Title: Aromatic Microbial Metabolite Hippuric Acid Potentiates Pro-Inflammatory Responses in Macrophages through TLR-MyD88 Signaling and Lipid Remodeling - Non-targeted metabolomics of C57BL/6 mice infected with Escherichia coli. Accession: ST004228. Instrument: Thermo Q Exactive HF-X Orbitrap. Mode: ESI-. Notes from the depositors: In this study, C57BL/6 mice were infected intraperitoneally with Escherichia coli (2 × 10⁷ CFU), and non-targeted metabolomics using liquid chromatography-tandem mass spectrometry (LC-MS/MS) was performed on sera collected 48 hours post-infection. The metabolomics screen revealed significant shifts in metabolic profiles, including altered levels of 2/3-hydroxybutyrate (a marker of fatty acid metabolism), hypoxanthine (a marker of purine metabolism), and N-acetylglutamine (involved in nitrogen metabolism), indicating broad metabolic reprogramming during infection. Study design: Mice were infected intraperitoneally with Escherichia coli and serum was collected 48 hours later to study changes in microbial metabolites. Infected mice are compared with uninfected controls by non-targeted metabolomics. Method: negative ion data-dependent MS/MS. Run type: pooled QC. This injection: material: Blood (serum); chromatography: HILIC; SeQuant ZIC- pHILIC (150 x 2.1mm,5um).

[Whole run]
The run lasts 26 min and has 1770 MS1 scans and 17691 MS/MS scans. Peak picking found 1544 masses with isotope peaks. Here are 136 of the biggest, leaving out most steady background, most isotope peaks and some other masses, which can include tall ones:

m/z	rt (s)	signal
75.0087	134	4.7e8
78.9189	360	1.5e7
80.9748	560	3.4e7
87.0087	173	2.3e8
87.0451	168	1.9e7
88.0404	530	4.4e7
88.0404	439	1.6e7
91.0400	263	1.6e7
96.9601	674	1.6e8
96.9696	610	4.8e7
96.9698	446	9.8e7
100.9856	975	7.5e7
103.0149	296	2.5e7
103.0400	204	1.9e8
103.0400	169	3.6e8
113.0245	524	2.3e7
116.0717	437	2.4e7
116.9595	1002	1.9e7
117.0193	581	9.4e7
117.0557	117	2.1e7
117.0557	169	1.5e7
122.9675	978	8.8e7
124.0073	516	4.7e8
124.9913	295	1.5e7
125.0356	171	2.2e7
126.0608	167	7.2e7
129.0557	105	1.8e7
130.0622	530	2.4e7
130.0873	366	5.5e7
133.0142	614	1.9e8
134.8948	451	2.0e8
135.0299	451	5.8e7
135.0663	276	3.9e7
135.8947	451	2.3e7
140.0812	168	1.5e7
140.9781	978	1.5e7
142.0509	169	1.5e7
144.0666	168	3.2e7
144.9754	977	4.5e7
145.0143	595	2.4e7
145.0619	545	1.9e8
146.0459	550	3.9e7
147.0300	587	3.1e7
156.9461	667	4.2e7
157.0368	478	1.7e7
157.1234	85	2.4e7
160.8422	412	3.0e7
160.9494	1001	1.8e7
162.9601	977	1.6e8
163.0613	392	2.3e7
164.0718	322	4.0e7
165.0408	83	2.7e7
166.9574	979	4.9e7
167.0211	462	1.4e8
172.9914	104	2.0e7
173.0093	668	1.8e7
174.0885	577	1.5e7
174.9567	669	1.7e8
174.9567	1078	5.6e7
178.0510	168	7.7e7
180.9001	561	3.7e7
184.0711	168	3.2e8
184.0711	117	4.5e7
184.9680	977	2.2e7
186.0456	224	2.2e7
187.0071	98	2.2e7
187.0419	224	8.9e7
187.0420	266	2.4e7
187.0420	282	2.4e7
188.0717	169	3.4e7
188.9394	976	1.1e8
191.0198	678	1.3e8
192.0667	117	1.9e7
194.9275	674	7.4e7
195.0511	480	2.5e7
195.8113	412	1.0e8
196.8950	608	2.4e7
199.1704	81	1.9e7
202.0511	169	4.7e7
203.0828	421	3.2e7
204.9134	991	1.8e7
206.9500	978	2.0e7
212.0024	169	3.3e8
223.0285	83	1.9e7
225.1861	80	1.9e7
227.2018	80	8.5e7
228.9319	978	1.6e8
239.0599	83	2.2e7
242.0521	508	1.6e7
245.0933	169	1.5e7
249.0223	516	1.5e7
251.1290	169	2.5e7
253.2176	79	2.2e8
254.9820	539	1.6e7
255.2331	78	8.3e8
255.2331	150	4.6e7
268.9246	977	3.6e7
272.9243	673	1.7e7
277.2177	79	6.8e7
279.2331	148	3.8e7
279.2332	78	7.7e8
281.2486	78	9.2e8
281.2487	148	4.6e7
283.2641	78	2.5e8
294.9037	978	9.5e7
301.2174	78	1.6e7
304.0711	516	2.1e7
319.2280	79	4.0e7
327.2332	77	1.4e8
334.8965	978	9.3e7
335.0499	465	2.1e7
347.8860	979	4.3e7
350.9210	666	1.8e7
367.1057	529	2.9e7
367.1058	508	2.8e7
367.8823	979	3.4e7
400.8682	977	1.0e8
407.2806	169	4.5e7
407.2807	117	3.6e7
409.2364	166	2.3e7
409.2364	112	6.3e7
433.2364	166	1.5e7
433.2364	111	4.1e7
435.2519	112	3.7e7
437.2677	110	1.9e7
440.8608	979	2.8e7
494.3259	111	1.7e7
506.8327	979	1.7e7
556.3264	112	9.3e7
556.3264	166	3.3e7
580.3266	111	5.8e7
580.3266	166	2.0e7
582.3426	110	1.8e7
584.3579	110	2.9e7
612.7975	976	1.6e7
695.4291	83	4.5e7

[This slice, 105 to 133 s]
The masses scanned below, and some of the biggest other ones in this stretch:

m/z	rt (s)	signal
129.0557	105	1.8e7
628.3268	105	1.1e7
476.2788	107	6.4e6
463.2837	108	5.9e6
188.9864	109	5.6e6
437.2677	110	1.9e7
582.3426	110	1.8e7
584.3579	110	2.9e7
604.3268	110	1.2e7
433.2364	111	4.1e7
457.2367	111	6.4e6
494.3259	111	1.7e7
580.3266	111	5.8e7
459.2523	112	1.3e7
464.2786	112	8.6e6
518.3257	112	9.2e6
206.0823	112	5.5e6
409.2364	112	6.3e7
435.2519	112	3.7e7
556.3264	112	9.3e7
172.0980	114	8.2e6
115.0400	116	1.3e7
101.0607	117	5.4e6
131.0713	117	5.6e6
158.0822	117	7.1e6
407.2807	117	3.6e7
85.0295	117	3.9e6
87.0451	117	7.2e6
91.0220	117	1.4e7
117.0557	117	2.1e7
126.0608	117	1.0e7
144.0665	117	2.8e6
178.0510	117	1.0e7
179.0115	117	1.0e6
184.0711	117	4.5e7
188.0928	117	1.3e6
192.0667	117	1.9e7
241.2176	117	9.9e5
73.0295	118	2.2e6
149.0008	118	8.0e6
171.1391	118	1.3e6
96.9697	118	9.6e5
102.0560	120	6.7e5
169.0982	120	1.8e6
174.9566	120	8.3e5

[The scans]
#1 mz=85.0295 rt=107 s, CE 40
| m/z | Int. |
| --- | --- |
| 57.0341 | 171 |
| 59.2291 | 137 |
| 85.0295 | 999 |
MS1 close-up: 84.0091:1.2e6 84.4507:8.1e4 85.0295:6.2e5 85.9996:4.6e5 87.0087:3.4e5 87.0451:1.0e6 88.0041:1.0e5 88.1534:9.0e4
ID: Composition C4H5O2-; not identified further. Possibly formed in the source. Confidence 0.92.
Peaks: 85.0295 C4H5O2- (precursor); 57.0341 C3H5O- (loss of CO)

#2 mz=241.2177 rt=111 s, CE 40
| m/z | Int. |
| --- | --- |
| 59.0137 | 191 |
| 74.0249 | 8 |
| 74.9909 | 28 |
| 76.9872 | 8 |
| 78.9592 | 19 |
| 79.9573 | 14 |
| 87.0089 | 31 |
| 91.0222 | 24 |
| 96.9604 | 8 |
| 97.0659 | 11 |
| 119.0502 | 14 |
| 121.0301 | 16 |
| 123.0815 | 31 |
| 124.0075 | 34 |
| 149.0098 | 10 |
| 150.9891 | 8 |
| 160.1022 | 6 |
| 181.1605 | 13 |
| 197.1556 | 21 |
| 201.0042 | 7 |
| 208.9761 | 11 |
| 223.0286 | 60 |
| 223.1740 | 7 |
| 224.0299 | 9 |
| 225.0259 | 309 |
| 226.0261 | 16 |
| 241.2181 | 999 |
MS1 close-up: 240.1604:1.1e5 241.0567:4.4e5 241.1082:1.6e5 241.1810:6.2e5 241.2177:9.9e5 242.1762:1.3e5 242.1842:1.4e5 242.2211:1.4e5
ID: Composition C15H29O2-; not identified further. Possibly formed in the source. The spectrum may be mixed.

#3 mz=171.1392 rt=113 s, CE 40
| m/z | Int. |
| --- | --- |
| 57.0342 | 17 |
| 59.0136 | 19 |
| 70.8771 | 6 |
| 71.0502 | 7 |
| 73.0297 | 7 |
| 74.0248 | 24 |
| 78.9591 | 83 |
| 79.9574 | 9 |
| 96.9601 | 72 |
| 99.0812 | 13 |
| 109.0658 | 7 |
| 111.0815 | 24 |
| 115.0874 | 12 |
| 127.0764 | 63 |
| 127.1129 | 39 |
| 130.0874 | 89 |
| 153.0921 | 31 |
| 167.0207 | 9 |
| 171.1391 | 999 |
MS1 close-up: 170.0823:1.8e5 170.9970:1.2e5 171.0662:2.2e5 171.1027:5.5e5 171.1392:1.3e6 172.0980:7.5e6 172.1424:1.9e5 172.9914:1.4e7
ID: Composition C10H19O2-; not identified further. A better scan would help confirm this.

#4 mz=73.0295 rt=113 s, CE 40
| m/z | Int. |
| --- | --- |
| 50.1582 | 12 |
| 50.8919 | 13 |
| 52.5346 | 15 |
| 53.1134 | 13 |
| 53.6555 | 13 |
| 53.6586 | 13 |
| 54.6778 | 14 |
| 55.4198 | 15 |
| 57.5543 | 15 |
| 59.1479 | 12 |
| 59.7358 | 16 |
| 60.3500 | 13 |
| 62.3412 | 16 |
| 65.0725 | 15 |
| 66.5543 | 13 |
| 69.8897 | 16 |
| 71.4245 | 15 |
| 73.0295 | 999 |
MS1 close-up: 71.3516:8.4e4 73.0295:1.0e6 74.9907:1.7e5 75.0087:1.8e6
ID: Ion formula probably C3H5O2-. Possibly formed in the source.

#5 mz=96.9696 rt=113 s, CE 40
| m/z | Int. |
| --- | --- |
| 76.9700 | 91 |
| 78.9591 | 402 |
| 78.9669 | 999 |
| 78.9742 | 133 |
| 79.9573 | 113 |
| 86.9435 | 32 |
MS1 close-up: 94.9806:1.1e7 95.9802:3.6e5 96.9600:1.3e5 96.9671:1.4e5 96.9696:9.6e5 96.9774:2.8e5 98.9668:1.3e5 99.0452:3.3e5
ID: Likely inorganic or metal-containing ion. Confidence 0.80.

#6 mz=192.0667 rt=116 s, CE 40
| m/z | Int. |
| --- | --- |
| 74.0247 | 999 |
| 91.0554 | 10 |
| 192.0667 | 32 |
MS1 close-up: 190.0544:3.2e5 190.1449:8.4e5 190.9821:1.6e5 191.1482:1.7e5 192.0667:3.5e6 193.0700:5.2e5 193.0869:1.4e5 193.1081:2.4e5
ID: Tentatively Phenylacetylglycine, O=C(O)CNC(=O)Cc1ccccc1 (C10H11NO3, [M-H]-). Confidence 0.54.
Chance of each structure for C10H11NO3 [M-H]-: Phenylacetylglycine, O=C(O)CNC(=O)Cc1ccccc1, p=54%; something else, p=46%
Peaks: 192.0667 C10H10NO3- (precursor); 74.0247 C2H4NO2-

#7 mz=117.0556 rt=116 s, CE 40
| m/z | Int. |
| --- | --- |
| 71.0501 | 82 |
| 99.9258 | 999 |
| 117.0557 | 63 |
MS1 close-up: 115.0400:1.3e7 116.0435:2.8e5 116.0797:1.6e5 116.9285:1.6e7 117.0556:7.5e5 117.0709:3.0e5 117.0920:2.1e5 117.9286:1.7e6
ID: Ion formula probably C5H9O3-. A better scan would help confirm this. The spectrum may be mixed.

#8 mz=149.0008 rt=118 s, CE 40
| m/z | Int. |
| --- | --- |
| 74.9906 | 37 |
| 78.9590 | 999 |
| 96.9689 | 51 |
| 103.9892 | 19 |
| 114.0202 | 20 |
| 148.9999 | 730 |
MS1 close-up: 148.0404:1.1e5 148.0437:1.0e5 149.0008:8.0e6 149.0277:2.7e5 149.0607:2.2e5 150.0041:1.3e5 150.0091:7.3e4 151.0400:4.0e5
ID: Ion formula probably C4H6O4P-. A better scan would help confirm this. Confidence 0.70.
Peaks: 148.9999 C4H6O4P- (precursor); 96.9689 H2O4P- (loss of C4H4); 78.9590 O3P- (loss of C4H6O)

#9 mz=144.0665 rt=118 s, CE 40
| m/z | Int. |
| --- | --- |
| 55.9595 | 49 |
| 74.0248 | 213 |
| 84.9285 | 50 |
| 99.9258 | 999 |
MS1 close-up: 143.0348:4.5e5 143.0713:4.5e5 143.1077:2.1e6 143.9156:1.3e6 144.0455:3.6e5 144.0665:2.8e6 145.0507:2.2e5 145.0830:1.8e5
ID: Ion formula probably C6H10NO3-. A better scan would help confirm this. Some main peaks are unassigned, so the spectrum may be mixed.

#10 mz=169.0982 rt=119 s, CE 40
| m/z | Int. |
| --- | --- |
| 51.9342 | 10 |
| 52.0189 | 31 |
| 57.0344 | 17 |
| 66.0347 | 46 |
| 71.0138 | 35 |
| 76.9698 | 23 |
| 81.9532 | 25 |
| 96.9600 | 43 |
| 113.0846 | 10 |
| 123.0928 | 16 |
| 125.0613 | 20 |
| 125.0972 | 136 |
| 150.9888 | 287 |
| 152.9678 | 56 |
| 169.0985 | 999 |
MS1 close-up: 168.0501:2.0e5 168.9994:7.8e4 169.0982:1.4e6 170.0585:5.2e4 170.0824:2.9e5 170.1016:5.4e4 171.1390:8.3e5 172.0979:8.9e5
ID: Ion formula probably C8H13N2O2-. The call may need more than this one scan.

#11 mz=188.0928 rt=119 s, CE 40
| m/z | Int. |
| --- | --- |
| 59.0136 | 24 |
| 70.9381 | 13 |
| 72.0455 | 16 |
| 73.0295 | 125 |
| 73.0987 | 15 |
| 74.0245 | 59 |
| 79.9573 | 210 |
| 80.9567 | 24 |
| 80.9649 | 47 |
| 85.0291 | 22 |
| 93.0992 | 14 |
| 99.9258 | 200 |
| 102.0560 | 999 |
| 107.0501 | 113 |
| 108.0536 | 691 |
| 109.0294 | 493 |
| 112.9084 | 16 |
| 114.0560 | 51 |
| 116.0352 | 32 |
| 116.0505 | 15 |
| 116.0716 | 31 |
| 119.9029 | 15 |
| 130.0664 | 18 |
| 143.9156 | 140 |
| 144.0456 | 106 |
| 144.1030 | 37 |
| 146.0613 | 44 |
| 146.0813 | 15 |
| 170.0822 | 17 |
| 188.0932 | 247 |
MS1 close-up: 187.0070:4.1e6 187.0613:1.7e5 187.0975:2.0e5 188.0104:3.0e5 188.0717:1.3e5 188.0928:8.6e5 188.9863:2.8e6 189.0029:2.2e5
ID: Composition C8H14NO4-; not identified further. Confidence 0.93.
Peaks: 188.0932 C8H14NO4- (precursor); 114.0560 C5H8NO2- (loss of C3H6O2); 109.0294 C6H5O2-; 107.0501 C7H7O-; 102.0560 C4H8NO2- (loss of C4H6O2); 74.0245 C2H4NO2-; 73.0295 C3H5O2-

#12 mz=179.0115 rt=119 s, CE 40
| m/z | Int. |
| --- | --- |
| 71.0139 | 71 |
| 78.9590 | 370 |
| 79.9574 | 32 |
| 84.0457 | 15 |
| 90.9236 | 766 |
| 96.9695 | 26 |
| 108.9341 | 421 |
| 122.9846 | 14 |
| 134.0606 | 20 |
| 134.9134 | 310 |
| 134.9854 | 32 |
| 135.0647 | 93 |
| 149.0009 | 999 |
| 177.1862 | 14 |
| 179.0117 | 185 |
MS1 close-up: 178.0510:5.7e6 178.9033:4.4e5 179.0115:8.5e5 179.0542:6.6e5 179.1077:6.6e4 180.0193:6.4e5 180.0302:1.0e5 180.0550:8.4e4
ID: Mass differences fit CH2O to 149.0009. No formula scored well. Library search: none. The spectrum may be mixed.

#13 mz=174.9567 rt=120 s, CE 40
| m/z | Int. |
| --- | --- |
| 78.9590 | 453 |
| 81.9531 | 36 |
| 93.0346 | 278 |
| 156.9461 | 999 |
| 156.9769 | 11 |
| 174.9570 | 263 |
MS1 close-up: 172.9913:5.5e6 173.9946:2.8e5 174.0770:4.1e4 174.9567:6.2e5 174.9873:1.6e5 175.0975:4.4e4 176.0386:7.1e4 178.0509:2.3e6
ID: Tentatively Medronic acid, O=P(O)(O)CP(=O)(O)O (CH6O6P2, [M-H]-). Confidence 0.65.
Chance of each structure for CH6O6P2 [M-H]-: Medronic acid, O=P(O)(O)CP(=O)(O)O, p=65%; [hydroxy(hydroxymethyl)phosphoryl]phosphonic acid, O=P(O)(O)P(=O)(O)CO, p=11%; methyl(phosphonooxy)phosphinic acid, CP(=O)(O)OP(=O)(O)O, p=4%; something else, p=20%
Peaks: 174.9570 CH5O6P2- (precursor); 156.9461 CH3O5P2- (loss of H2O); 78.9590 O3P- (loss of CH5O3P)

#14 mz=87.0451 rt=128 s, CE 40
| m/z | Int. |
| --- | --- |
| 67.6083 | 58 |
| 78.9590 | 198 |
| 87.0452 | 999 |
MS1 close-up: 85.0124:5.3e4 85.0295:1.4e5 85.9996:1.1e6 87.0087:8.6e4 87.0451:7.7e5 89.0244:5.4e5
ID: Ion formula probably C4H7O2-. This ion alone may not settle the call.

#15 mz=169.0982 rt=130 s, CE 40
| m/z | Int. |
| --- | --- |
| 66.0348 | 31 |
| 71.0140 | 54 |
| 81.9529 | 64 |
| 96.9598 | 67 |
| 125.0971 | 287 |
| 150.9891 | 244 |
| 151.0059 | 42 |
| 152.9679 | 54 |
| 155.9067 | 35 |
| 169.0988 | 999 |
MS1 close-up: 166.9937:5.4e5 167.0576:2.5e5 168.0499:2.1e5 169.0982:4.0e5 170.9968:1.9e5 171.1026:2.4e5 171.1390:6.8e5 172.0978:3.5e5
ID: Ion formula probably C8H13N2O2-. The call may need more than this one scan.

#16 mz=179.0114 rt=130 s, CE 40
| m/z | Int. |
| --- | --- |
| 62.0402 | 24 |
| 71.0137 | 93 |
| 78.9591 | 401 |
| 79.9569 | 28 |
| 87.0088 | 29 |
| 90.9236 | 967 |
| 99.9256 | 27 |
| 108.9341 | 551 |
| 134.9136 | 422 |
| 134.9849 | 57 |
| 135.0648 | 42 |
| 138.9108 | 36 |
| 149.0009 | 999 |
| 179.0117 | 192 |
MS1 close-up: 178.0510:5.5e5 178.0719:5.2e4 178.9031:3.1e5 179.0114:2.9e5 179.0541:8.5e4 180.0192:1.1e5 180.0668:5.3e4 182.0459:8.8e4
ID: Mass differences fit CH2O to 149.0009. No formula scored well. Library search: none. The spectrum may be mixed.

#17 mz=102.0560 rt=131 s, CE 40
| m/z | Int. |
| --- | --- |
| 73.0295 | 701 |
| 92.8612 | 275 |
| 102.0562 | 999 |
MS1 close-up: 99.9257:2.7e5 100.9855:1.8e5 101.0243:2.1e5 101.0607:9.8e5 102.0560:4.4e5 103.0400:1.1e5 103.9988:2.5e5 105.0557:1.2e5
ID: [M-H]- of C4H9NO2; a weak lead is 3-aminoisobutanoic acid, CC(CN)C(=O)O or something close to it. Confidence 0.65.
Chance of each structure for C4H9NO2 [M-H]-: 3-aminoisobutanoic acid, CC(CN)C(=O)O, p=42%; something else, p=58%
Peaks: 102.0562 C4H8NO2- (precursor); 73.0295 C3H5O2- (loss of CH3N)

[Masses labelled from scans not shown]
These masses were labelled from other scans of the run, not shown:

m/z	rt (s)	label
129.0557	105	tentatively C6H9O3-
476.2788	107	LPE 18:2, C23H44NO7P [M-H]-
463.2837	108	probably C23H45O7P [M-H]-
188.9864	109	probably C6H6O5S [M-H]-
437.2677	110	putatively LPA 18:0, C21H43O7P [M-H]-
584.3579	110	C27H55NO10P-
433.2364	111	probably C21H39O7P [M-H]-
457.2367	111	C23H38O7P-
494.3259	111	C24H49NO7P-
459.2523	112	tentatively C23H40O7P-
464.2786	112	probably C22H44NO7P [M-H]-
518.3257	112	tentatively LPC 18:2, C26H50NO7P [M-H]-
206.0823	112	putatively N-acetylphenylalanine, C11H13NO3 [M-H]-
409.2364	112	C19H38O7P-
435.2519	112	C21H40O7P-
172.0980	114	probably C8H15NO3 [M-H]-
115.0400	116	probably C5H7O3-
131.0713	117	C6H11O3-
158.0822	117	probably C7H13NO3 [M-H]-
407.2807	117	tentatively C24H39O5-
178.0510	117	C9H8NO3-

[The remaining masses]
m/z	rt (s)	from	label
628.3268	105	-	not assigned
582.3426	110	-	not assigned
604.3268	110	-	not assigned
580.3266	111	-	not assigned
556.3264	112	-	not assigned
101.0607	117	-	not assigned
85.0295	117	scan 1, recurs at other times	probably C4H5O2- (perhaps background, or a peak's tail)
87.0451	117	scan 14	tentatively C4H7O2-
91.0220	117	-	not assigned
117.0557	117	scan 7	tentatively C5H9O3- (the spectrum may be mixed)
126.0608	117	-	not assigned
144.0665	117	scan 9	tentatively C6H10NO3- (the spectrum may be mixed)
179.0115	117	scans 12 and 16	not assigned
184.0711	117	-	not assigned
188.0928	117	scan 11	C8H14NO4-
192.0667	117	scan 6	tentatively Phenylacetylglycine, C10H11NO3 [M-H]-
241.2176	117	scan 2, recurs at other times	probably C15H29O2- (the spectrum may be mixed) (perhaps background, or a peak's tail)
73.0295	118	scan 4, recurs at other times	tentatively C3H5O2- (perhaps background, or a peak's tail)
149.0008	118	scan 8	tentatively C4H6O4P-
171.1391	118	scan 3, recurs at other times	probably C10H19O2- (perhaps background, or a peak's tail)
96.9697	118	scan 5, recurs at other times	probably an inorganic or metal-containing ion (perhaps background, or a peak's tail)
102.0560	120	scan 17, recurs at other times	tentatively 3-aminoisobutanoic acid or an isomer, C4H9NO2 [M-H]- (perhaps background, or a peak's tail)
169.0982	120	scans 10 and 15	tentatively C8H13N2O2-
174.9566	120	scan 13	tentatively Medronic acid, CH6O6P2 [M-H]-